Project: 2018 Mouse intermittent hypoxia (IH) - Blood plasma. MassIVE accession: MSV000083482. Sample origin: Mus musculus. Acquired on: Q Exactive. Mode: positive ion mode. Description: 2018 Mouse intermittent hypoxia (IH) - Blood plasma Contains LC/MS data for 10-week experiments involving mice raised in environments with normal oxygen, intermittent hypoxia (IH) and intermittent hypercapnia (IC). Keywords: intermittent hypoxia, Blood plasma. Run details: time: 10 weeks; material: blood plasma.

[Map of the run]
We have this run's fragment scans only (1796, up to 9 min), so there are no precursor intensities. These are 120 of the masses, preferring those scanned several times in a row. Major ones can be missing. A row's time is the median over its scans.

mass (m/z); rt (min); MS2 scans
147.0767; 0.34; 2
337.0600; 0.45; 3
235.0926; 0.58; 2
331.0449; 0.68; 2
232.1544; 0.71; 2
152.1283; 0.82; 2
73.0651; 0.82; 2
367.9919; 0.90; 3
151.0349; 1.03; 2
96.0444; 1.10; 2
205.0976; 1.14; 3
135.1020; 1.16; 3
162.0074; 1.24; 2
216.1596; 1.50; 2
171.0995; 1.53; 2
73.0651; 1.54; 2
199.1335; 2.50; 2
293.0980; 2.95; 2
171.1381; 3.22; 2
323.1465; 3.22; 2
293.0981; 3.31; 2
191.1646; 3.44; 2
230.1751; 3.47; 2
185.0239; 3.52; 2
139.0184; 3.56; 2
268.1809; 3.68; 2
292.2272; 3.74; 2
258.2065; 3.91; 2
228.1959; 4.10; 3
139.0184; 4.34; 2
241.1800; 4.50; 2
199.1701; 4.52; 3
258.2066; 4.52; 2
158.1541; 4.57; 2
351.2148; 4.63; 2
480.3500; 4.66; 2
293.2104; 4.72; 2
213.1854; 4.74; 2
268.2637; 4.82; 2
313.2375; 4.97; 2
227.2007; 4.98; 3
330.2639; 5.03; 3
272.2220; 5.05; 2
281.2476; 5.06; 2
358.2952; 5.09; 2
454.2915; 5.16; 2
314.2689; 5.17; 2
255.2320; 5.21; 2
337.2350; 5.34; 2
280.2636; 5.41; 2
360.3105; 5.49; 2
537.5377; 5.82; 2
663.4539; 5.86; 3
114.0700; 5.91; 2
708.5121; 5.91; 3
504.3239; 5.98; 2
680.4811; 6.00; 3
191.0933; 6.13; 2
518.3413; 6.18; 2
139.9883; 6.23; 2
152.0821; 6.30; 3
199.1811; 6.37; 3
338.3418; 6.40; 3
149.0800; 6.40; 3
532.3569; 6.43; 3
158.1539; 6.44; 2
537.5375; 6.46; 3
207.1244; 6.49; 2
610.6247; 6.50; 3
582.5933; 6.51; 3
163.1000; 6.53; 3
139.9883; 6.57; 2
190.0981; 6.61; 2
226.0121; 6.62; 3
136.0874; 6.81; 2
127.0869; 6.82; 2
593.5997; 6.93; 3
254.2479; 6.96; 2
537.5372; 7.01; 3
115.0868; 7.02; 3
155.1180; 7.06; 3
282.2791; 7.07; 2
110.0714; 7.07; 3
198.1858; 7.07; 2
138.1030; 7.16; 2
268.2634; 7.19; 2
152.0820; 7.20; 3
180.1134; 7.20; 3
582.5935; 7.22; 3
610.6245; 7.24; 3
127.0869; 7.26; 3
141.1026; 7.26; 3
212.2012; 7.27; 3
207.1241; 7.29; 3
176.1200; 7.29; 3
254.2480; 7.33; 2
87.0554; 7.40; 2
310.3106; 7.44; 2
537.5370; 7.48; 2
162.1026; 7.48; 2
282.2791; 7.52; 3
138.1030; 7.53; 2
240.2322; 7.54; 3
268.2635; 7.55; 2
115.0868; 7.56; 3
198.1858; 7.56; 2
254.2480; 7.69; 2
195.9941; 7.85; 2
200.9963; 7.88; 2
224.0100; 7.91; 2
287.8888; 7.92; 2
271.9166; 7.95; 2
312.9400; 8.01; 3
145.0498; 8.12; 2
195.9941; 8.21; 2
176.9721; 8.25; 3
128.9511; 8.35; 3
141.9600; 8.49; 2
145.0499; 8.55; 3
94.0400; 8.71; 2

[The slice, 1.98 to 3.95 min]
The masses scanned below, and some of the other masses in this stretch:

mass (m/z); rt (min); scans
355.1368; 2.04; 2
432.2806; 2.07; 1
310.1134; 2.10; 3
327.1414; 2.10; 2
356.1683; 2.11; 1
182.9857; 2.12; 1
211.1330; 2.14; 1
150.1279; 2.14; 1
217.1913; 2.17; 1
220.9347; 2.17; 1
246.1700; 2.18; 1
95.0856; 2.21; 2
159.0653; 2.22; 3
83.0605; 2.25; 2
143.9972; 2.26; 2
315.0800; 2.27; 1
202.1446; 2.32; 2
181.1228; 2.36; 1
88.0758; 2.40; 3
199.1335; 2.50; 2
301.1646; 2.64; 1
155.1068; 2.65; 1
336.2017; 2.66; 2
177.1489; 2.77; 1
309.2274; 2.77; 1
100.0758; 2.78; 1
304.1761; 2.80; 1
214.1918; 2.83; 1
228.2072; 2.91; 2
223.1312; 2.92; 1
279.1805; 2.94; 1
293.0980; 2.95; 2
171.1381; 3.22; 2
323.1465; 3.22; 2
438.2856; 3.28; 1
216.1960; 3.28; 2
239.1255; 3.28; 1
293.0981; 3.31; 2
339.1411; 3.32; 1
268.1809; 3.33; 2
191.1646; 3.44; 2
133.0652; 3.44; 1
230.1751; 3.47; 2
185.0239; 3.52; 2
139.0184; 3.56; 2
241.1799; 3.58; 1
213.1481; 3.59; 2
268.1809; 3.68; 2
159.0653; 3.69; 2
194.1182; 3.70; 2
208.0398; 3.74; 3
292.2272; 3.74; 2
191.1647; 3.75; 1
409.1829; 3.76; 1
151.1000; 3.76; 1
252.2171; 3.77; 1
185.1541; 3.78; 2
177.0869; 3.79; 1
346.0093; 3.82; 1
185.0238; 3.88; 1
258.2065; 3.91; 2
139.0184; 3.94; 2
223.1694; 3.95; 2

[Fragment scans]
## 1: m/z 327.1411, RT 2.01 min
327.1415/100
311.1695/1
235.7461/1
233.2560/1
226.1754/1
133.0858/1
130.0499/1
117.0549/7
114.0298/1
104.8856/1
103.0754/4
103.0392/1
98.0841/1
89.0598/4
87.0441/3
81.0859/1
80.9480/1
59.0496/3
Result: Ion formula probably C14H24NaO7+. The call may need more than this one scan. Estimated probability 0.66.
Peak formulas, by exact mass: m/z 327.1415 precursor | m/z 133.0858 C6H13O3+ | m/z 117.0549 C5H9O3+ | m/z 103.0754 C5H11O2+ | m/z 103.0392 C4H7O3+ | m/z 89.0598 C4H9O2+ | m/z 87.0441 C4H7O2+ | m/z 59.0496 C3H7O+

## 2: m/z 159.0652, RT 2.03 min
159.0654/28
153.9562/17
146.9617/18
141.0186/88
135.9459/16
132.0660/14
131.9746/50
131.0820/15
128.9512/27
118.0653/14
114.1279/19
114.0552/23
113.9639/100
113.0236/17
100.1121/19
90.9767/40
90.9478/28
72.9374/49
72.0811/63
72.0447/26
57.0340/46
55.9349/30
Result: Composition C7H11O4+; not identified further. May be an in-source fragment. Much of the strong signal is not assigned to this ion.

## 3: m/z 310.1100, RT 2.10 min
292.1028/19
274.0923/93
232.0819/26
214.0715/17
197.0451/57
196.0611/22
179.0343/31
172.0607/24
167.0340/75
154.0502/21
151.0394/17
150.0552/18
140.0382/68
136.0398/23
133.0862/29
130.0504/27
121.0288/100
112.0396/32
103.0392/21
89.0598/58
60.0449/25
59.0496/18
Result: Small ions: 172.0607 C7H10NO4+, 154.0502 C7H8NO3+, 133.0862 C6H13O3+, 130.0504 C5H8NO3+, 112.0396 C5H6NO2+, 103.0392 C4H7O3+, 89.0598 C4H9O2+, 60.0449 C2H6NO+, 59.0496 C3H7O+.

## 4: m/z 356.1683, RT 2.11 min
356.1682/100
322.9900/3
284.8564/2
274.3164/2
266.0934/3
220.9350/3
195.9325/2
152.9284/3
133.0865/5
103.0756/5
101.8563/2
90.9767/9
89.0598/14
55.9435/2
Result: Small ions: 133.0865 C6H13O3+, 103.0756 C5H11O2+, 89.0598 C4H9O2+.

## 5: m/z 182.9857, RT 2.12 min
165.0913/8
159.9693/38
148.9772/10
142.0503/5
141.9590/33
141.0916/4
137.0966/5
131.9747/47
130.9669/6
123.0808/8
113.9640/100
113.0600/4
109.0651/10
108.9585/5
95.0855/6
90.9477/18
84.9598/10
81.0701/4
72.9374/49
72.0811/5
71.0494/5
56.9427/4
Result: Likely inorganic or metal-containing ion. Estimated probability 0.80.

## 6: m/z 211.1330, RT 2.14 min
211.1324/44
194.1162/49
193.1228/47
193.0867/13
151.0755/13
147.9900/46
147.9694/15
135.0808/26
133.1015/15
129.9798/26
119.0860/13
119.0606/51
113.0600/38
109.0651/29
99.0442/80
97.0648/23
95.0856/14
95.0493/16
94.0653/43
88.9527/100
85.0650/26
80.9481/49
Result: Neutral losses: H2O to 193.1228. Small ions: 135.0808 C9H11O+, 133.1015 C10H13+, 119.0860 C9H11+, 113.0600 C6H9O2+, 109.0651 C7H9O+, 99.0442 C5H7O2+, 97.0648 C6H9O+, 95.0856 C7H11+, 95.0493 C6H7O+, 85.0650 C5H9O+.

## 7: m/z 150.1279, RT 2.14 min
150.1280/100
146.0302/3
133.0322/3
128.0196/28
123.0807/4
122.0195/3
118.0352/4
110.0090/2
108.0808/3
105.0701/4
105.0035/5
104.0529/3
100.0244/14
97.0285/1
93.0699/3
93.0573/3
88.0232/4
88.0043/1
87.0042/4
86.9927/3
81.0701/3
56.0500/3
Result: Ion formula probably C10H16N+.

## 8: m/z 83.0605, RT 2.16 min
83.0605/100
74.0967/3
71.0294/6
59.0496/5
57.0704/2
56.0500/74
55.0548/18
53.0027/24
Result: C4H7N2+; most likely C4H6N2 as [M+H]+. No structure assigned. Estimated probability 0.96.
Peak formulas, by exact mass: m/z 83.0605 precursor | m/z 56.0500 C3H6N+ (loss of HCN)
Ranked candidates for C4H6N2 [M+H]+: Fomepizole, Cc1cn[nH]c1 48% | 4-methylimidazole, Cc1cnc[nH]1 6% | other 46%

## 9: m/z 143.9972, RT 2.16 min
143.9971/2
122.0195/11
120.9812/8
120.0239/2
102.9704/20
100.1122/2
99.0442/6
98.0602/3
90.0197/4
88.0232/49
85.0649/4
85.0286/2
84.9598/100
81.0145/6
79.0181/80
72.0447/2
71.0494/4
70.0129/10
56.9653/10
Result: Small ions: 79.0181 C5H3O+.

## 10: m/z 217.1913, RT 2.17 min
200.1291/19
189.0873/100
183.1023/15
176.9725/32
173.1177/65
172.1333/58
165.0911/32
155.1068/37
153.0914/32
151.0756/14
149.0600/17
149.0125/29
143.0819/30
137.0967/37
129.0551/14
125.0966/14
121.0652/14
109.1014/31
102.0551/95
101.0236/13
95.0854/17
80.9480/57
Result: Neutral losses: C2H7N to 172.1333. Small ions: 172.1333 C9H18NO2+, 109.1014 C8H13+, 102.0551 C4H8NO2+, 95.0854 C7H11+.

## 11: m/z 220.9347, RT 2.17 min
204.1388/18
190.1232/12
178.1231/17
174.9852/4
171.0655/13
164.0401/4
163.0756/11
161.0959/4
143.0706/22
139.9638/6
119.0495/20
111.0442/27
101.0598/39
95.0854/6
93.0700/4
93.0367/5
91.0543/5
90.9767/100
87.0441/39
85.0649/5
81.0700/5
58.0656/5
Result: Unassigned.

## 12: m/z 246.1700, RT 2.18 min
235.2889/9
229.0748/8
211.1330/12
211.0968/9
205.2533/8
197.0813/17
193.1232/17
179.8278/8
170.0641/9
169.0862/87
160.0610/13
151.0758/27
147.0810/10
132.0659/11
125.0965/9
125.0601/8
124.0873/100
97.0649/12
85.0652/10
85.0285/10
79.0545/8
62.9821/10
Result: Ion formula probably C12H24NO4+. Estimated probability 0.85.
Peak formulas, by exact mass: m/z 211.1330 C12H19O3+ (loss of H2O + NH3) | m/z 193.1232 C12H17O2+ (loss of 2 H2O + NH3) | m/z 169.0862 C9H13O3+ | m/z 160.0610 C6H10NO4+ (loss of C6H14) | m/z 151.0758 C9H11O2+ | m/z 147.0810 C10H11O+ | m/z 132.0659 C5H10NO3+ | m/z 125.0965 C8H13O+ | m/z 125.0601 C7H9O2+ | m/z 97.0649 C6H9O+ | m/z 85.0652 C5H9O+ | m/z 85.0285 C4H5O2+ | m/z 79.0545 C6H7+

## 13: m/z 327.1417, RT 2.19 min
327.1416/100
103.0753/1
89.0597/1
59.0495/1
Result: C14H24NaO7+; most likely C14H24O7 as [M+Na]+. No structure assigned. Another ion of the same compound would help confirm this. Estimated probability 0.92.
Peak formulas, by exact mass: m/z 327.1416 precursor | m/z 103.0753 C5H11O2+ | m/z 89.0597 C4H9O2+ | m/z 59.0495 C3H7O+

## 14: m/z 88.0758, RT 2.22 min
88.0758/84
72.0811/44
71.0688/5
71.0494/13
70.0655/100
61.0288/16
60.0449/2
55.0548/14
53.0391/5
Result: Composition C4H10NO+; not identified further. Estimated probability 1.00.
Peak formulas, by exact mass: m/z 88.0758 precursor | m/z 71.0494 C4H7O+ (loss of NH3) | m/z 70.0655 C4H8N+ (loss of H2O) | m/z 53.0391 C4H5+ (loss of H2O + NH3)

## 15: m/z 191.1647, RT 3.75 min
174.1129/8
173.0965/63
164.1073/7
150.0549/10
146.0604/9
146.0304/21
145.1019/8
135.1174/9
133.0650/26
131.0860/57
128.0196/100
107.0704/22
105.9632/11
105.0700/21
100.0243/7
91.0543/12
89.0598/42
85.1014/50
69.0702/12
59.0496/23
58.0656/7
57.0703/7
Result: C10H23O3+; most likely C10H22O3 as [M+H]+. No structure assigned. Much of the strong signal is not assigned to this ion.

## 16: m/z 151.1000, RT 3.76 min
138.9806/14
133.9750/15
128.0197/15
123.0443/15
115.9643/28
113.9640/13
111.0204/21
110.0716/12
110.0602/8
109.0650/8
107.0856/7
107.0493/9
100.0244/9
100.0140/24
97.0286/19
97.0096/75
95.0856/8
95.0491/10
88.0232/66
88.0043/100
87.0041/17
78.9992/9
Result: Small ions: 110.0716 C5H8N3+, 110.0602 C6H8NO+, 109.0650 C7H9O+, 107.0856 C8H11+, 107.0493 C7H7O+, 95.0856 C7H11+, 95.0491 C6H7O+.

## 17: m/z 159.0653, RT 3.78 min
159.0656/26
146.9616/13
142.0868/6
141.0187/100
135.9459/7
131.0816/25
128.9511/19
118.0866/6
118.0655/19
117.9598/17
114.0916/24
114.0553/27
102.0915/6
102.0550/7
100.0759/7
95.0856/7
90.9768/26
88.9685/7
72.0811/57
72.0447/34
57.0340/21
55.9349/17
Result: Ion formula probably C7H11O4+. The call may need more than this one scan. Much of the strong signal is not assigned to this ion.

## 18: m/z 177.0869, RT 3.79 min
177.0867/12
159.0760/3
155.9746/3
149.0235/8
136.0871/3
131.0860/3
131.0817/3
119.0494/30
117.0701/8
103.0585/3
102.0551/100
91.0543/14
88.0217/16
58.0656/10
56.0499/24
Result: Tentatively Ethylenediaminediacetic acid, O=C(O)CNCCNCC(=O)O (C6H12N2O4, [M+H]+). Estimated probability 0.59. Likely class: Carboxylic acids and derivatives.
Peak formulas, by exact mass: m/z 177.0867 precursor | m/z 102.0551 C4H8NO2+ (loss of C2H5NO2) | m/z 58.0656 C3H8N+ | m/z 56.0499 C3H6N+
Ranked candidates for C6H12N2O4 [M+H]+: Ethylenediaminediacetic acid, O=C(O)CNCCNCC(=O)O 59% | 2-amino-3-(carboxymethylamino)butanoic acid, CC(NCC(=O)O)C(N)C(=O)O 10% | 2-amino-4-(2-aminoacetyl)oxybutanoic acid, NCC(=O)OCCC(N)C(=O)O 6% | other 25%

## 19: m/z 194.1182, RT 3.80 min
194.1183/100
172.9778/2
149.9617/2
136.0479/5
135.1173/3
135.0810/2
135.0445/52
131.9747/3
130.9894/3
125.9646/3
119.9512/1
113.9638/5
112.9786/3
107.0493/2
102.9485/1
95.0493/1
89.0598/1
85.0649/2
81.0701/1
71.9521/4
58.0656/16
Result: C11H16NO2+; most likely C11H16NO2 as [M]+. No structure assigned. Estimated probability 0.81.
Peak formulas, by exact mass: m/z 194.1183 precursor | m/z 135.1173 C10H15+ (loss of CHNO2) | m/z 135.0810 C9H11O+ (loss of C2H5NO) | m/z 135.0445 C8H7O2+ (loss of C3H9N) | m/z 107.0493 C7H7O+ (loss of C4H9NO) | m/z 85.0649 C5H9O+ | m/z 58.0656 C3H8N+
Ranked candidates for C11H16NO2 [M]+: (4-carboxyphenyl)methyl-trimethylazanium, C[N+](C)(C)Cc1ccc(C(=O)O)cc1 51% | (3-carboxyphenyl)methyl-trimethylazanium, C[N+](C)(C)Cc1cccc(C(=O)O)c1 6% | other 43%

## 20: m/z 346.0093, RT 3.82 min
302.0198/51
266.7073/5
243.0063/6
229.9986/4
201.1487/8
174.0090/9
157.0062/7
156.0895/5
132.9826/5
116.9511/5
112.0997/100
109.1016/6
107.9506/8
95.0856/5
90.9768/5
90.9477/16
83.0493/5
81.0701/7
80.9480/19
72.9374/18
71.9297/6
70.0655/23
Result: Likely iron adduct ion: FeC10H14N2O8+. A better scan would help confirm this. Estimated probability 0.66.

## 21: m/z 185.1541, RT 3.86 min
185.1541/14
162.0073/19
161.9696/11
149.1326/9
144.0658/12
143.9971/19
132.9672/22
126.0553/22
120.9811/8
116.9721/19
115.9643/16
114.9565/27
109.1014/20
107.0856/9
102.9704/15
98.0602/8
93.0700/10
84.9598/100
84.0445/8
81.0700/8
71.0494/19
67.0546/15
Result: Ion formula probably C11H21O2+. A better scan would help confirm this. Much of the strong signal is not assigned to this ion.

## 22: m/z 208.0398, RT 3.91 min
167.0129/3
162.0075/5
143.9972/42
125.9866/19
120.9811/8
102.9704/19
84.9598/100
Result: Likely calcium adduct ion: CaC7H10N3O2+. Estimated probability 0.80.

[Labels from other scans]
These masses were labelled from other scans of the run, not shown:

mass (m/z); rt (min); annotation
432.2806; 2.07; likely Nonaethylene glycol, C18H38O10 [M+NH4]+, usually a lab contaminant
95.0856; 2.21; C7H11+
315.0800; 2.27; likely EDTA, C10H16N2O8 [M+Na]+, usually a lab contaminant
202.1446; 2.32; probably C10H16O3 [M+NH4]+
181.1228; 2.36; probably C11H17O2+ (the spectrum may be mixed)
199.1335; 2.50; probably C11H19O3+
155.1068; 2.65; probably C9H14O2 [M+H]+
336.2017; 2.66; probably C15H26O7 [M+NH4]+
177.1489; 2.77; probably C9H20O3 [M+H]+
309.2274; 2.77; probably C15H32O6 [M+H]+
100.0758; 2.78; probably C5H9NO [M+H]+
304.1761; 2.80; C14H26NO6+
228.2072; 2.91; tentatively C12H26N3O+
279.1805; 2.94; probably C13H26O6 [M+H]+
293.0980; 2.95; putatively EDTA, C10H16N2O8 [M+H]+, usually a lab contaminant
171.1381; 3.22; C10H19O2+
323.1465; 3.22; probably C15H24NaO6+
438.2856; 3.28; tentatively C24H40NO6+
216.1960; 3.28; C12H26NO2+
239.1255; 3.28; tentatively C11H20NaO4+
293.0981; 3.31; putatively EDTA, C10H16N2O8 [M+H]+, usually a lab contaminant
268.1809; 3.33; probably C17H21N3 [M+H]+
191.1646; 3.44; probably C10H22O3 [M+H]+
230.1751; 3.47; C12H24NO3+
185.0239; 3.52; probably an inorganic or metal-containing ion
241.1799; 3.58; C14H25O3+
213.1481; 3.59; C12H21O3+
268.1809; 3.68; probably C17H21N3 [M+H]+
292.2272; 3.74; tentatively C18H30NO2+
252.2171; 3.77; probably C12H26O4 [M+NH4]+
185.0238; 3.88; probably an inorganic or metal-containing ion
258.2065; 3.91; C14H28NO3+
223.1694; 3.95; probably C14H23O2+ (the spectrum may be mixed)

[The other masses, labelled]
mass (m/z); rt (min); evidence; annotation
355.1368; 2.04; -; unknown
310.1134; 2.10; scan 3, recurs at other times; unknown (perhaps background, or a peak's tail)
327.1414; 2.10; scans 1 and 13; probably C14H24O7 [M+Na]+
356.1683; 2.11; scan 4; unknown
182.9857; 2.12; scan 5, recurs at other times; probably an inorganic or metal-containing ion (perhaps background, or a peak's tail)
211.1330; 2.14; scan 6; unknown
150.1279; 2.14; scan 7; tentatively C10H16N+
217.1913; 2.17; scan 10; unknown
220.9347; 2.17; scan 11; unknown
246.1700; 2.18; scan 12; tentatively C12H24NO4+
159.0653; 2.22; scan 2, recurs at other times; probably C7H11O4+ (the spectrum may be mixed) (perhaps background, or a peak's tail)
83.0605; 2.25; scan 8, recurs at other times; probably C4H6N2 [M+H]+ (perhaps background, or a peak's tail)
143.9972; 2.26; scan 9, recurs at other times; unknown (perhaps background, or a peak's tail)
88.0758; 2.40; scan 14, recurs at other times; C4H10NO+ (perhaps background, or a peak's tail)
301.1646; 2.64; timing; probably [M+H-H2O]+ of the molecule that gives 336.2017 (C15H26O7)
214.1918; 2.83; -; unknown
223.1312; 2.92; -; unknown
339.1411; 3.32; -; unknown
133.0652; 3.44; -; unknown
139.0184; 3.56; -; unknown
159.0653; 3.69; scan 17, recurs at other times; tentatively C7H11O4+ (the spectrum may be mixed) (perhaps background, or a peak's tail)
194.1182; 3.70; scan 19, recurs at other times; probably C11H16NO2 [M]+ (perhaps background, or a peak's tail)
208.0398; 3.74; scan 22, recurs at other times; probably a calcium adduct ion (perhaps background, or a peak's tail)
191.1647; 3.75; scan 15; probably C10H22O3 [M+H]+ (the spectrum may be mixed)
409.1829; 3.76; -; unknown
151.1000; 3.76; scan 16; unknown
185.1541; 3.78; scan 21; tentatively C11H21O2+ (the spectrum may be mixed)
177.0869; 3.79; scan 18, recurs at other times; tentatively Ethylenediaminediacetic acid, C6H12N2O4 [M+H]+ (perhaps background, or a peak's tail)
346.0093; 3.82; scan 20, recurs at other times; probably an iron adduct ion (perhaps background, or a peak's tail)
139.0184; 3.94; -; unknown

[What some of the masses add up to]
- At 2.66 min, 2 masses probably come from one molecule, C15H26O7: 336.2017 [M+NH4]+ and 301.1646 [M+H-H2O]+.